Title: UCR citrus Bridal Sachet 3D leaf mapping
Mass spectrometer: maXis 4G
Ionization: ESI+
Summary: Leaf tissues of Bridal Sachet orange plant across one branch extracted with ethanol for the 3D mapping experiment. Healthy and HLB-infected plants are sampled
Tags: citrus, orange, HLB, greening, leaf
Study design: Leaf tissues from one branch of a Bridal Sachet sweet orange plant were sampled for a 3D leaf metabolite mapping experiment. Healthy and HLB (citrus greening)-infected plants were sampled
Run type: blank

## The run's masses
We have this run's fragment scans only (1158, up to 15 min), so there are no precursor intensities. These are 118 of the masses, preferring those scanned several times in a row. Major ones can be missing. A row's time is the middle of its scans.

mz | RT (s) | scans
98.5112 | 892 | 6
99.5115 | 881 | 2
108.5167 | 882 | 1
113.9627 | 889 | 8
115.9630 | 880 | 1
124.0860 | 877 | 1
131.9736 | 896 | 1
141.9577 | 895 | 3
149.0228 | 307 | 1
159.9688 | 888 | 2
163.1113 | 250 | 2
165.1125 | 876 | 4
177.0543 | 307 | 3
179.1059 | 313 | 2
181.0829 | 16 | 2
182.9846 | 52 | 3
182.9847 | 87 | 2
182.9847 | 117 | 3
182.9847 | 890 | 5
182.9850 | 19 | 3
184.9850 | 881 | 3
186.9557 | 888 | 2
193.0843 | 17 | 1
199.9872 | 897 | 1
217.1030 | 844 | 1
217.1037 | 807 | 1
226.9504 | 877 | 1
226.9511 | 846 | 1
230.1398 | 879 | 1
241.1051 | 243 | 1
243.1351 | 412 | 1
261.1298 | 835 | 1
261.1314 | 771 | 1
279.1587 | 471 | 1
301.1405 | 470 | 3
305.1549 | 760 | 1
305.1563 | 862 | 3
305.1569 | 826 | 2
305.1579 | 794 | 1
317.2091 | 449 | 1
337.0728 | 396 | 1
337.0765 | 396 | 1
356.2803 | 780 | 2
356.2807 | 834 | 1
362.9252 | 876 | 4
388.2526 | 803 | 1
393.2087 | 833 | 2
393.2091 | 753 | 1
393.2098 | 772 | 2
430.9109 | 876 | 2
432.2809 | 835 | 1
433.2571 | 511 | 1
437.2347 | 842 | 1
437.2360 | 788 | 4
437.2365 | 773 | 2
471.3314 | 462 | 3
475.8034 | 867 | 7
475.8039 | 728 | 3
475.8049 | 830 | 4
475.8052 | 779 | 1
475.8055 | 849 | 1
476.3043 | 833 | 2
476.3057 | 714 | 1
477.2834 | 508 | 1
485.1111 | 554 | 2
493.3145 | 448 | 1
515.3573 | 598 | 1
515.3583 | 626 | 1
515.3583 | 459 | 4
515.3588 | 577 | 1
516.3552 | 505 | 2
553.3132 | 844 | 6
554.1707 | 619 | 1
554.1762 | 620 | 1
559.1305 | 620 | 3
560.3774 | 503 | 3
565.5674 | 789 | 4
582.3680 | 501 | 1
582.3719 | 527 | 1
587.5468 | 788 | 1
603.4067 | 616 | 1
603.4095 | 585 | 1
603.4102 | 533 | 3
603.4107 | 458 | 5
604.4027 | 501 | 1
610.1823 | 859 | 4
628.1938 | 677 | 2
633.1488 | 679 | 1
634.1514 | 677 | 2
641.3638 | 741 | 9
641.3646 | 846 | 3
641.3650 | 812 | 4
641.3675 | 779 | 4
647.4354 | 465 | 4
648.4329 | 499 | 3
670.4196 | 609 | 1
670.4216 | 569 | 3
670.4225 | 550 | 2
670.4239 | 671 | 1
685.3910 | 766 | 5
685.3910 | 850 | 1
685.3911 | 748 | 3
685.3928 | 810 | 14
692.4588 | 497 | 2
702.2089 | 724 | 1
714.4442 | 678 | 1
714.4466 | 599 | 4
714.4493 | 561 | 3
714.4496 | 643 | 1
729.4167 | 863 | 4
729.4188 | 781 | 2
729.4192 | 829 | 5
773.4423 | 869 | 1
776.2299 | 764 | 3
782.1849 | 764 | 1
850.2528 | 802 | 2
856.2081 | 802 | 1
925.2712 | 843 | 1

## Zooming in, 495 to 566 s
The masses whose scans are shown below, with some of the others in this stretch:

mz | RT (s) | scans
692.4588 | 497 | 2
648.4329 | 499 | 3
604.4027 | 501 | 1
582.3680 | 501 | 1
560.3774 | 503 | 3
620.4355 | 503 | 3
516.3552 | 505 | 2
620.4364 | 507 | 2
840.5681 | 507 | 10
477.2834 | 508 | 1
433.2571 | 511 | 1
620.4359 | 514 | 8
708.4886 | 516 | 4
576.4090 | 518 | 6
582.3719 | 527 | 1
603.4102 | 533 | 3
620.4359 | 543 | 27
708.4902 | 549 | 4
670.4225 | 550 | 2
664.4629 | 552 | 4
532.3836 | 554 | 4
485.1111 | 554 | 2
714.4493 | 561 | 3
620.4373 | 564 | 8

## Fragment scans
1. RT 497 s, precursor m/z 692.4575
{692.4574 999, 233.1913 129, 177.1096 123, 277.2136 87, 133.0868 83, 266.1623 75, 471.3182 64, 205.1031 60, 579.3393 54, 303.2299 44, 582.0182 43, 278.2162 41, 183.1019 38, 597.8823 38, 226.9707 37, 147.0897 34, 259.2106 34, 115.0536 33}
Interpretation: Tentative composition C35H66NO12+. This spectrum alone may not be enough to confirm it.
Peaks:
m/z 692.4574 precursor
m/z 579.3393 C28H51O12+
m/z 303.2299 C20H31O2+
m/z 277.2136 C18H29O2+
m/z 183.1019 C10H15O3+
m/z 133.0868 C6H13O3+
m/z 115.0536 C9H7+

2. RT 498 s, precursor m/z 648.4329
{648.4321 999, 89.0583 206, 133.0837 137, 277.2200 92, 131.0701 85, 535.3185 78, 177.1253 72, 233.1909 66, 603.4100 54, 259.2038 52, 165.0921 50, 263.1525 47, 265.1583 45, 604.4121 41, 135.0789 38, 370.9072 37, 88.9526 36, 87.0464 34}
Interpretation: Tentative composition C34H63O11+. What was isolated is the M+1 isotope of that ion.

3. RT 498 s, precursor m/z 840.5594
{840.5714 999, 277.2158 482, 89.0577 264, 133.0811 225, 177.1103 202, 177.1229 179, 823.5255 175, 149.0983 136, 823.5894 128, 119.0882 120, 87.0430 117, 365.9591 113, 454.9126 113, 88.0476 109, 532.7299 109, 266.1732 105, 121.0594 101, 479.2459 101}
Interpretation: Tentative composition C42H82NO15+. A better scan would help confirm this.

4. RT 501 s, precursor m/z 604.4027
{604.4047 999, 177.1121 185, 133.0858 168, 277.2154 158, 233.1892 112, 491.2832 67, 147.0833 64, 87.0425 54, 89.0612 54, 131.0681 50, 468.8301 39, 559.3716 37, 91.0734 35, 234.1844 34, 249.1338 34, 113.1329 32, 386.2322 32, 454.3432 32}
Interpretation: Tentative composition C28H62NO10S+. This spectrum alone may not be enough to confirm it.
Candidates for C28H58O10S [M+NH4]+, with the chance of each:
CCCCCCCCCCCCCCCCOCCOCCOCCOCCOCCOCCOS(=O)(=O)O, p=0.36
something else, p=0.64
Peaks:
m/z 604.4047 precursor
m/z 277.2154 C18H29O2+
m/z 249.1338 C11H21O6+
m/z 234.1844 C15H24NO+
m/z 147.0833 C7H15OS+
m/z 133.0858 C6H13O3+
m/z 113.1329 C8H17+
m/z 91.0734 C4H11O2+
m/z 87.0425 C4H7O2+

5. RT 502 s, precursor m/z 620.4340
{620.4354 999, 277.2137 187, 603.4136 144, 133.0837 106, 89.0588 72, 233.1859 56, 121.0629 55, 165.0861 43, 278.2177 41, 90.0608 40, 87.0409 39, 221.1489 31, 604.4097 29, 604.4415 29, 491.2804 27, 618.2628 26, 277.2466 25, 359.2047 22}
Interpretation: [M+NH4]+ of C32H58O10; best candidate, uncertain: Igepal CA, CC(C)(C)CC(C)(C)c1ccc(OCCOCCOCCOCCOCCOCCOCCOCCOCCO)cc1. Class: Benzene and substituted derivatives. A better scan would help confirm this.
Candidates for C32H58O10 [M+NH4]+, with the chance of each:
Igepal CA, CC(C)(C)CC(C)(C)c1ccc(OCCOCCOCCOCCOCCOCCOCCOCCOCCO)cc1, p=0.54
CCCCCCCCc1ccc(OCCOCCOCCOCCOCCOCCOCCOCCOCCO)cc1, p=0.12
something else, p=0.34
Peaks:
m/z 620.4354 precursor
m/z 603.4136 C32H59O10+
m/z 491.2804 C24H43O10+
m/z 359.2047 C18H31O7+
m/z 277.2137 C18H29O2+
m/z 121.0629 C8H9O+
m/z 89.0588 C4H9O2+

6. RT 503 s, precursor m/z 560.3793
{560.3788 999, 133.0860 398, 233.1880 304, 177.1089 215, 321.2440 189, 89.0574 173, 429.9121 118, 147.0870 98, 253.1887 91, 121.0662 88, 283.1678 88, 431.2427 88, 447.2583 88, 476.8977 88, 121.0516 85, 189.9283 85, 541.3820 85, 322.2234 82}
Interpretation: Tentative composition C29H54NO9+. A better scan would help confirm this.

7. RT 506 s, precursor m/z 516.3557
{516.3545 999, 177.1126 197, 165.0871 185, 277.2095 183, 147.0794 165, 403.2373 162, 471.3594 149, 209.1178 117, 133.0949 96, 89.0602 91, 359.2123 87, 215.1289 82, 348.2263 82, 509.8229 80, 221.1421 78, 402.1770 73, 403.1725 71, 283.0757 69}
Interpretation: Tentative composition C28H51O8+. What was isolated is the M+1 isotope of that ion.

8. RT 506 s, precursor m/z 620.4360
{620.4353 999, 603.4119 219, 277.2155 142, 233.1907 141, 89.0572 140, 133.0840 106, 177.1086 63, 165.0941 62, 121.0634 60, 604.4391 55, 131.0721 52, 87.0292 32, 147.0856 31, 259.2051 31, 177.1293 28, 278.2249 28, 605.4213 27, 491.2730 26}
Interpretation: Ion formula C32H62NO10+; adduct and structure open. Class: Phenol ethers.
Peaks:
m/z 620.4353 precursor
m/z 603.4119 C32H59O10+
m/z 277.2155 C18H29O2+
m/z 259.2051 C18H27O+
m/z 133.0840 C6H13O3+
m/z 121.0634 C8H9O+

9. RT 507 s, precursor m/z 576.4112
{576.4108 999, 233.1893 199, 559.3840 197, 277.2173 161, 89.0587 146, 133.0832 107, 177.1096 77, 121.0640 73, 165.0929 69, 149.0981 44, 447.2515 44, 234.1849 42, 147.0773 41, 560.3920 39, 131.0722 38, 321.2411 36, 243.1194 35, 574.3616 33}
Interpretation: Ion formula C30H58NO9+; adduct and structure open.
Peaks:
m/z 576.4108 precursor
m/z 559.3840 C30H55O9+
m/z 277.2173 C18H29O2+
m/z 234.1849 C15H24NO+
m/z 121.0640 C8H9O+
m/z 89.0587 C4H9O2+

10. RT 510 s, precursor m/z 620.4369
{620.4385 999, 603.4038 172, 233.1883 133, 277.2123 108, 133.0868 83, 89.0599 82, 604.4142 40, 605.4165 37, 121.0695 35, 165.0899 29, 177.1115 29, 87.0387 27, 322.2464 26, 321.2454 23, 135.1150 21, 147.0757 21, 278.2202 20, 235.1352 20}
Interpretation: Ion formula C32H62NO10+; adduct and structure open. Class: Benzene and substituted derivatives.
Peaks:
m/z 620.4385 precursor
m/z 603.4038 C32H59O10+
m/z 135.1150 C10H15+
m/z 133.0868 C6H13O3+
m/z 89.0599 C4H9O2+

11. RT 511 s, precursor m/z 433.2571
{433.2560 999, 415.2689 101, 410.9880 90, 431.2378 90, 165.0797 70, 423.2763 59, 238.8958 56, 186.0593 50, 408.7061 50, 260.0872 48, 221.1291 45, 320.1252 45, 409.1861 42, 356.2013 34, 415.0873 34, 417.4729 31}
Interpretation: Ion formula C23H38NaO6+; adduct and structure open. This ion alone may not settle the call.

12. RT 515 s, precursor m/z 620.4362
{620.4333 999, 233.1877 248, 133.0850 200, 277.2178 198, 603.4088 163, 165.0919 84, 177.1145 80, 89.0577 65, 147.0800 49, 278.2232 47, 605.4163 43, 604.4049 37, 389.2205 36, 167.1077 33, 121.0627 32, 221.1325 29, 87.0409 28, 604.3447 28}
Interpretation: Ion formula C32H62NO10+; adduct and structure open. Class: Benzene and substituted derivatives.
Peaks:
m/z 620.4333 precursor
m/z 604.4049 C31H58NO10+
m/z 603.4088 C32H59O10+
m/z 277.2178 C18H29O2+
m/z 221.1325 C17H17+
m/z 147.0800 C10H11O+
m/z 133.0850 C6H13O3+

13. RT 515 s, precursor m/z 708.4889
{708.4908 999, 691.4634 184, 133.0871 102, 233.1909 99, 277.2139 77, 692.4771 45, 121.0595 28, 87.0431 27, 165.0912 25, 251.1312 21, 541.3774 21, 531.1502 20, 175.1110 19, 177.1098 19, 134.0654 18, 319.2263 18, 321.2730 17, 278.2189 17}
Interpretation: Ion formula C36H70NO12+; adduct and structure open.
Peaks:
m/z 708.4908 precursor
m/z 691.4634 C36H67O12+
m/z 319.2263 C20H31O3+
m/z 277.2139 C18H29O2+
m/z 175.1110 C12H15O+
m/z 87.0431 C4H7O2+

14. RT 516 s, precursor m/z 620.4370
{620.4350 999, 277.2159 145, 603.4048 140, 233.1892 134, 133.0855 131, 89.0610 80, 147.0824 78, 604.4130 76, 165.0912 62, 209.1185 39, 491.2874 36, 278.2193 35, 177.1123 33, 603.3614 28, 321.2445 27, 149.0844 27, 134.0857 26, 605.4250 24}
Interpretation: Ion formula C32H62NO10+; adduct and structure open. Class: Benzene and substituted derivatives.
Peaks:
m/z 620.4350 precursor
m/z 603.4048 C32H59O10+
m/z 491.2874 C24H43O10+
m/z 277.2159 C18H29O2+
m/z 133.0855 C6H13O3+

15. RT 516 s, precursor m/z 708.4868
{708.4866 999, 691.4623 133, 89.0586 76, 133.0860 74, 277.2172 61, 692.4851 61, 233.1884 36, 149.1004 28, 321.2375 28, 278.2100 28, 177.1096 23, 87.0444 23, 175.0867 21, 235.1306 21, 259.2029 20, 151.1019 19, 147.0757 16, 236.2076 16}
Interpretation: Ion formula C36H70NO12+; adduct and structure open. A better scan would help confirm this.
Peaks:
m/z 708.4866 precursor
m/z 691.4623 C36H67O12+
m/z 278.2100 C17H28NO2+
m/z 277.2172 C18H29O2+
m/z 259.2029 C18H27O+
m/z 235.1306 C14H19O3+
m/z 133.0860 C6H13O3+
m/z 89.0586 C4H9O2+
m/z 87.0444 C4H7O2+

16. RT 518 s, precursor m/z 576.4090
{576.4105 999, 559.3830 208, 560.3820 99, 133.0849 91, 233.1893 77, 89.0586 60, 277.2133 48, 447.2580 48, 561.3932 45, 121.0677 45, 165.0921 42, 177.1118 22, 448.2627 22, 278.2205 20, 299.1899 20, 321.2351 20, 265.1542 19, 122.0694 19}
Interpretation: Ion formula C30H58NO9+; adduct and structure open. Class: Benzene and substituted derivatives.
Peaks:
m/z 576.4105 precursor
m/z 560.3820 C29H54NO9+
m/z 559.3830 C30H55O9+
m/z 447.2580 C22H39O9+
m/z 277.2133 C18H29O2+
m/z 133.0849 C6H13O3+
m/z 89.0586 C4H9O2+

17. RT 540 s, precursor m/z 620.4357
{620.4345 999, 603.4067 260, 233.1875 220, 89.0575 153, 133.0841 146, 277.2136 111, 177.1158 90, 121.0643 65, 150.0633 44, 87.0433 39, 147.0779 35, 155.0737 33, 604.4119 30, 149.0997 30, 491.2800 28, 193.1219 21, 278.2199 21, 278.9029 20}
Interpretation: Ion formula C32H62NO10+; adduct and structure open. Class: Benzene and substituted derivatives.
Peaks:
m/z 620.4345 precursor
m/z 603.4067 C32H59O10+
m/z 491.2800 C24H43O10+
m/z 277.2136 C18H29O2+
m/z 193.1219 C12H17O2+
m/z 133.0841 C6H13O3+
m/z 121.0643 C8H9O+
m/z 87.0433 C4H7O2+

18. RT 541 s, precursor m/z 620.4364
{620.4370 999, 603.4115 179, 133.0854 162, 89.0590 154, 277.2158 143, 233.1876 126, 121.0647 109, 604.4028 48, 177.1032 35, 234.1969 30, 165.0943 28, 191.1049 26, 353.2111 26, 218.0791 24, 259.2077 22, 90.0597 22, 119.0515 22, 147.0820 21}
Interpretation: Ion formula C32H62NO10+; adduct and structure open.
Peaks:
m/z 620.4370 precursor
m/z 604.4028 C31H58NO10+
m/z 603.4115 C32H59O10+
m/z 277.2158 C18H29O2+
m/z 218.0791 C12H12NO3+
m/z 191.1049 C12H15O2+
m/z 133.0854 C6H13O3+
m/z 121.0647 C8H9O+
m/z 89.0590 C4H9O2+

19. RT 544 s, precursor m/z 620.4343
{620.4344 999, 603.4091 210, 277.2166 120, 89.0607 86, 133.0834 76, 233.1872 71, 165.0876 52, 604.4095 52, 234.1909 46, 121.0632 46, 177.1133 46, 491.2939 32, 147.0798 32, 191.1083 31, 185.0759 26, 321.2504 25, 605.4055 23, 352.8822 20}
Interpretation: Ion formula C32H62NO10+; adduct and structure open. Class: Benzene and substituted derivatives.
Peaks:
m/z 620.4344 precursor
m/z 603.4091 C32H59O10+
m/z 277.2166 C18H29O2+
m/z 147.0798 C10H11O+
m/z 121.0632 C8H9O+
m/z 89.0607 C4H9O2+

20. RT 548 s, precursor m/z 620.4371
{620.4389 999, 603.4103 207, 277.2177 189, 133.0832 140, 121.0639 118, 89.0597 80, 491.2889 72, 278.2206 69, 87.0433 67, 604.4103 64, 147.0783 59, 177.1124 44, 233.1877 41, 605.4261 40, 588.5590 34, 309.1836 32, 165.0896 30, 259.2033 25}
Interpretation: C32H62NO10+; most likely C32H58O10 as [M+NH4]+. No structure assigned.
Candidates for C32H58O10 [M+NH4]+, with the chance of each:
Igepal CA, CC(C)(C)CC(C)(C)c1ccc(OCCOCCOCCOCCOCCOCCOCCOCCOCCO)cc1, p=0.24
CCCCCCCCc1ccc(OCCOCCOCCOCCOCCOCCOCCOCCOCCO)cc1, p=0.23
something else, p=0.53
Peaks:
m/z 620.4389 precursor
m/z 603.4103 C32H59O10+
m/z 309.1836 C21H25O2+
m/z 277.2177 C18H29O2+
m/z 259.2033 C18H27O+
m/z 121.0639 C8H9O+
m/z 89.0597 C4H9O2+
m/z 87.0433 C4H7O2+

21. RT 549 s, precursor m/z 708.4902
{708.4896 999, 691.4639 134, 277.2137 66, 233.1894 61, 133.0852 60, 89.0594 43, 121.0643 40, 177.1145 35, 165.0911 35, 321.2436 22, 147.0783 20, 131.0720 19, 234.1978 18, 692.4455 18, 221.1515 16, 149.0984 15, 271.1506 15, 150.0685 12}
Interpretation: Ion formula C36H70NO12+; adduct and structure open.
Peaks:
m/z 708.4896 precursor
m/z 691.4639 C36H67O12+
m/z 277.2137 C18H29O2+
m/z 271.1506 C14H23O5+
m/z 221.1515 C14H21O2+
m/z 133.0852 C6H13O3+
m/z 121.0643 C8H9O+
m/z 89.0594 C4H9O2+

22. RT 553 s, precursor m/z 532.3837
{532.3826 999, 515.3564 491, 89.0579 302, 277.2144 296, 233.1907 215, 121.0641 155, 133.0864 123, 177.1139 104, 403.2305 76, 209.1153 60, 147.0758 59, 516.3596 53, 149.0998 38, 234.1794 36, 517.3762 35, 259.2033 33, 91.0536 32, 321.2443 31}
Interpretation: Ion formula C28H54NO8+; adduct and structure open. Class: Benzene and substituted derivatives.
Peaks:
m/z 532.3826 precursor
m/z 515.3564 C28H51O8+
m/z 403.2305 C20H35O8+
m/z 277.2144 C18H29O2+
m/z 259.2033 C18H27O+
m/z 209.1153 C12H17O3+
m/z 121.0641 C8H9O+
m/z 91.0536 C7H7+

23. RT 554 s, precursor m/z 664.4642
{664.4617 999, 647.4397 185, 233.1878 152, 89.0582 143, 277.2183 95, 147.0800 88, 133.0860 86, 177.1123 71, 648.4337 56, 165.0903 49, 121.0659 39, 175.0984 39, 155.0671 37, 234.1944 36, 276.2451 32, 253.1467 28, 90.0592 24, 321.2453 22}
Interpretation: Ion formula C34H66NO11+; adduct and structure open. Class: Benzene and substituted derivatives.
Peaks:
m/z 664.4617 precursor
m/z 648.4337 C33H62NO11+
m/z 647.4397 C34H63O11+
m/z 147.0800 C10H11O+
m/z 133.0860 C6H13O3+
m/z 121.0659 C8H9O+
m/z 89.0582 C4H9O2+

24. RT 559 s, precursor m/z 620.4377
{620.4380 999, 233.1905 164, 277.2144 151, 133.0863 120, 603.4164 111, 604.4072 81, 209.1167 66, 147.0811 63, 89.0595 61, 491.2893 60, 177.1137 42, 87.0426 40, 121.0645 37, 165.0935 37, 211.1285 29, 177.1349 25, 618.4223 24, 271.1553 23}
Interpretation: Ion formula C32H62NO10+; adduct and structure open. Class: Benzene and substituted derivatives.
Peaks:
m/z 620.4380 precursor
m/z 604.4072 C31H58NO10+
m/z 277.2144 C18H29O2+
m/z 209.1167 C12H17O3+
m/z 147.0811 C10H11O+
m/z 133.0863 C6H13O3+
m/z 121.0645 C8H9O+
m/z 89.0595 C4H9O2+
m/z 87.0426 C4H7O2+

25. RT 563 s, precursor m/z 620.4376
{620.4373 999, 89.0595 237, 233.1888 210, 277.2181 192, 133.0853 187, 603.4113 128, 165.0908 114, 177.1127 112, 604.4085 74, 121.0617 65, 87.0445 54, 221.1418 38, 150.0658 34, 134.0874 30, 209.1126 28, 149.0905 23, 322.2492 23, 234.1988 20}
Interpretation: Ion formula C32H62NO10+; adduct and structure open. Class: Benzene and substituted derivatives.
Peaks:
m/z 620.4373 precursor
m/z 604.4085 C31H58NO10+
m/z 603.4113 C32H59O10+
m/z 133.0853 C6H13O3+
m/z 89.0595 C4H9O2+
m/z 87.0445 C4H7O2+

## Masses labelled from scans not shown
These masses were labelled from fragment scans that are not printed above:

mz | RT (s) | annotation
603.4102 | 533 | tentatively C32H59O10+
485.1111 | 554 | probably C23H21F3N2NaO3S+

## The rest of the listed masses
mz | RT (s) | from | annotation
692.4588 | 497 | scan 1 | tentatively C35H66NO12+, in a PEG-type series, so probably a contaminant
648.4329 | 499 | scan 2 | perhaps an isotope peak of C34H63O11+, in a PEG-type series, so probably a contaminant
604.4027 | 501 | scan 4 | tentatively C28H62NO10S+, in a PEG-type series, so probably a contaminant
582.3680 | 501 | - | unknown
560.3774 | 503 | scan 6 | tentatively C29H54NO9+, in a PEG-type series, so probably a contaminant
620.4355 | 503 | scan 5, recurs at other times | tentatively Igepal CA, C32H58O10 [M+NH4]+, usually a lab contaminant (perhaps background, or a peak's tail)
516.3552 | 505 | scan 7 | perhaps an isotope peak of C28H51O8+, in a PEG-type series, so probably a contaminant
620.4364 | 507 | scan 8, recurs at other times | C32H62NO10+ (perhaps background, or a peak's tail)
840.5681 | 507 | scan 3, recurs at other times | tentatively C42H82NO15+ (perhaps background, or a peak's tail)
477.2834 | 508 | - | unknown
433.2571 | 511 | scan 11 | probably C23H38NaO6+
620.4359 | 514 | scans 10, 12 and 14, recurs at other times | C32H62NO10+ (perhaps background, or a peak's tail)
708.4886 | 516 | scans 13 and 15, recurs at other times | C36H70NO12+ (perhaps background, or a peak's tail)
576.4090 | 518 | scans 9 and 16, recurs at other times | C30H58NO9+ (perhaps background, or a peak's tail)
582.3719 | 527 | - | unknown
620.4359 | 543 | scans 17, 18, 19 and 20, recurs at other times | probably C32H58O10 [M+NH4]+ (perhaps background, or a peak's tail)
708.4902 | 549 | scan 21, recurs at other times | C36H70NO12+ (perhaps background, or a peak's tail)
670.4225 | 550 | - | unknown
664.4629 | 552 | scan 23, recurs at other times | C34H66NO11+ (perhaps background, or a peak's tail)
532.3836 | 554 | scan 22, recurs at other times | C28H54NO8+ (perhaps background, or a peak's tail)
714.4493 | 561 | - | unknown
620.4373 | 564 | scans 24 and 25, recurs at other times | C32H62NO10+ (perhaps background, or a peak's tail)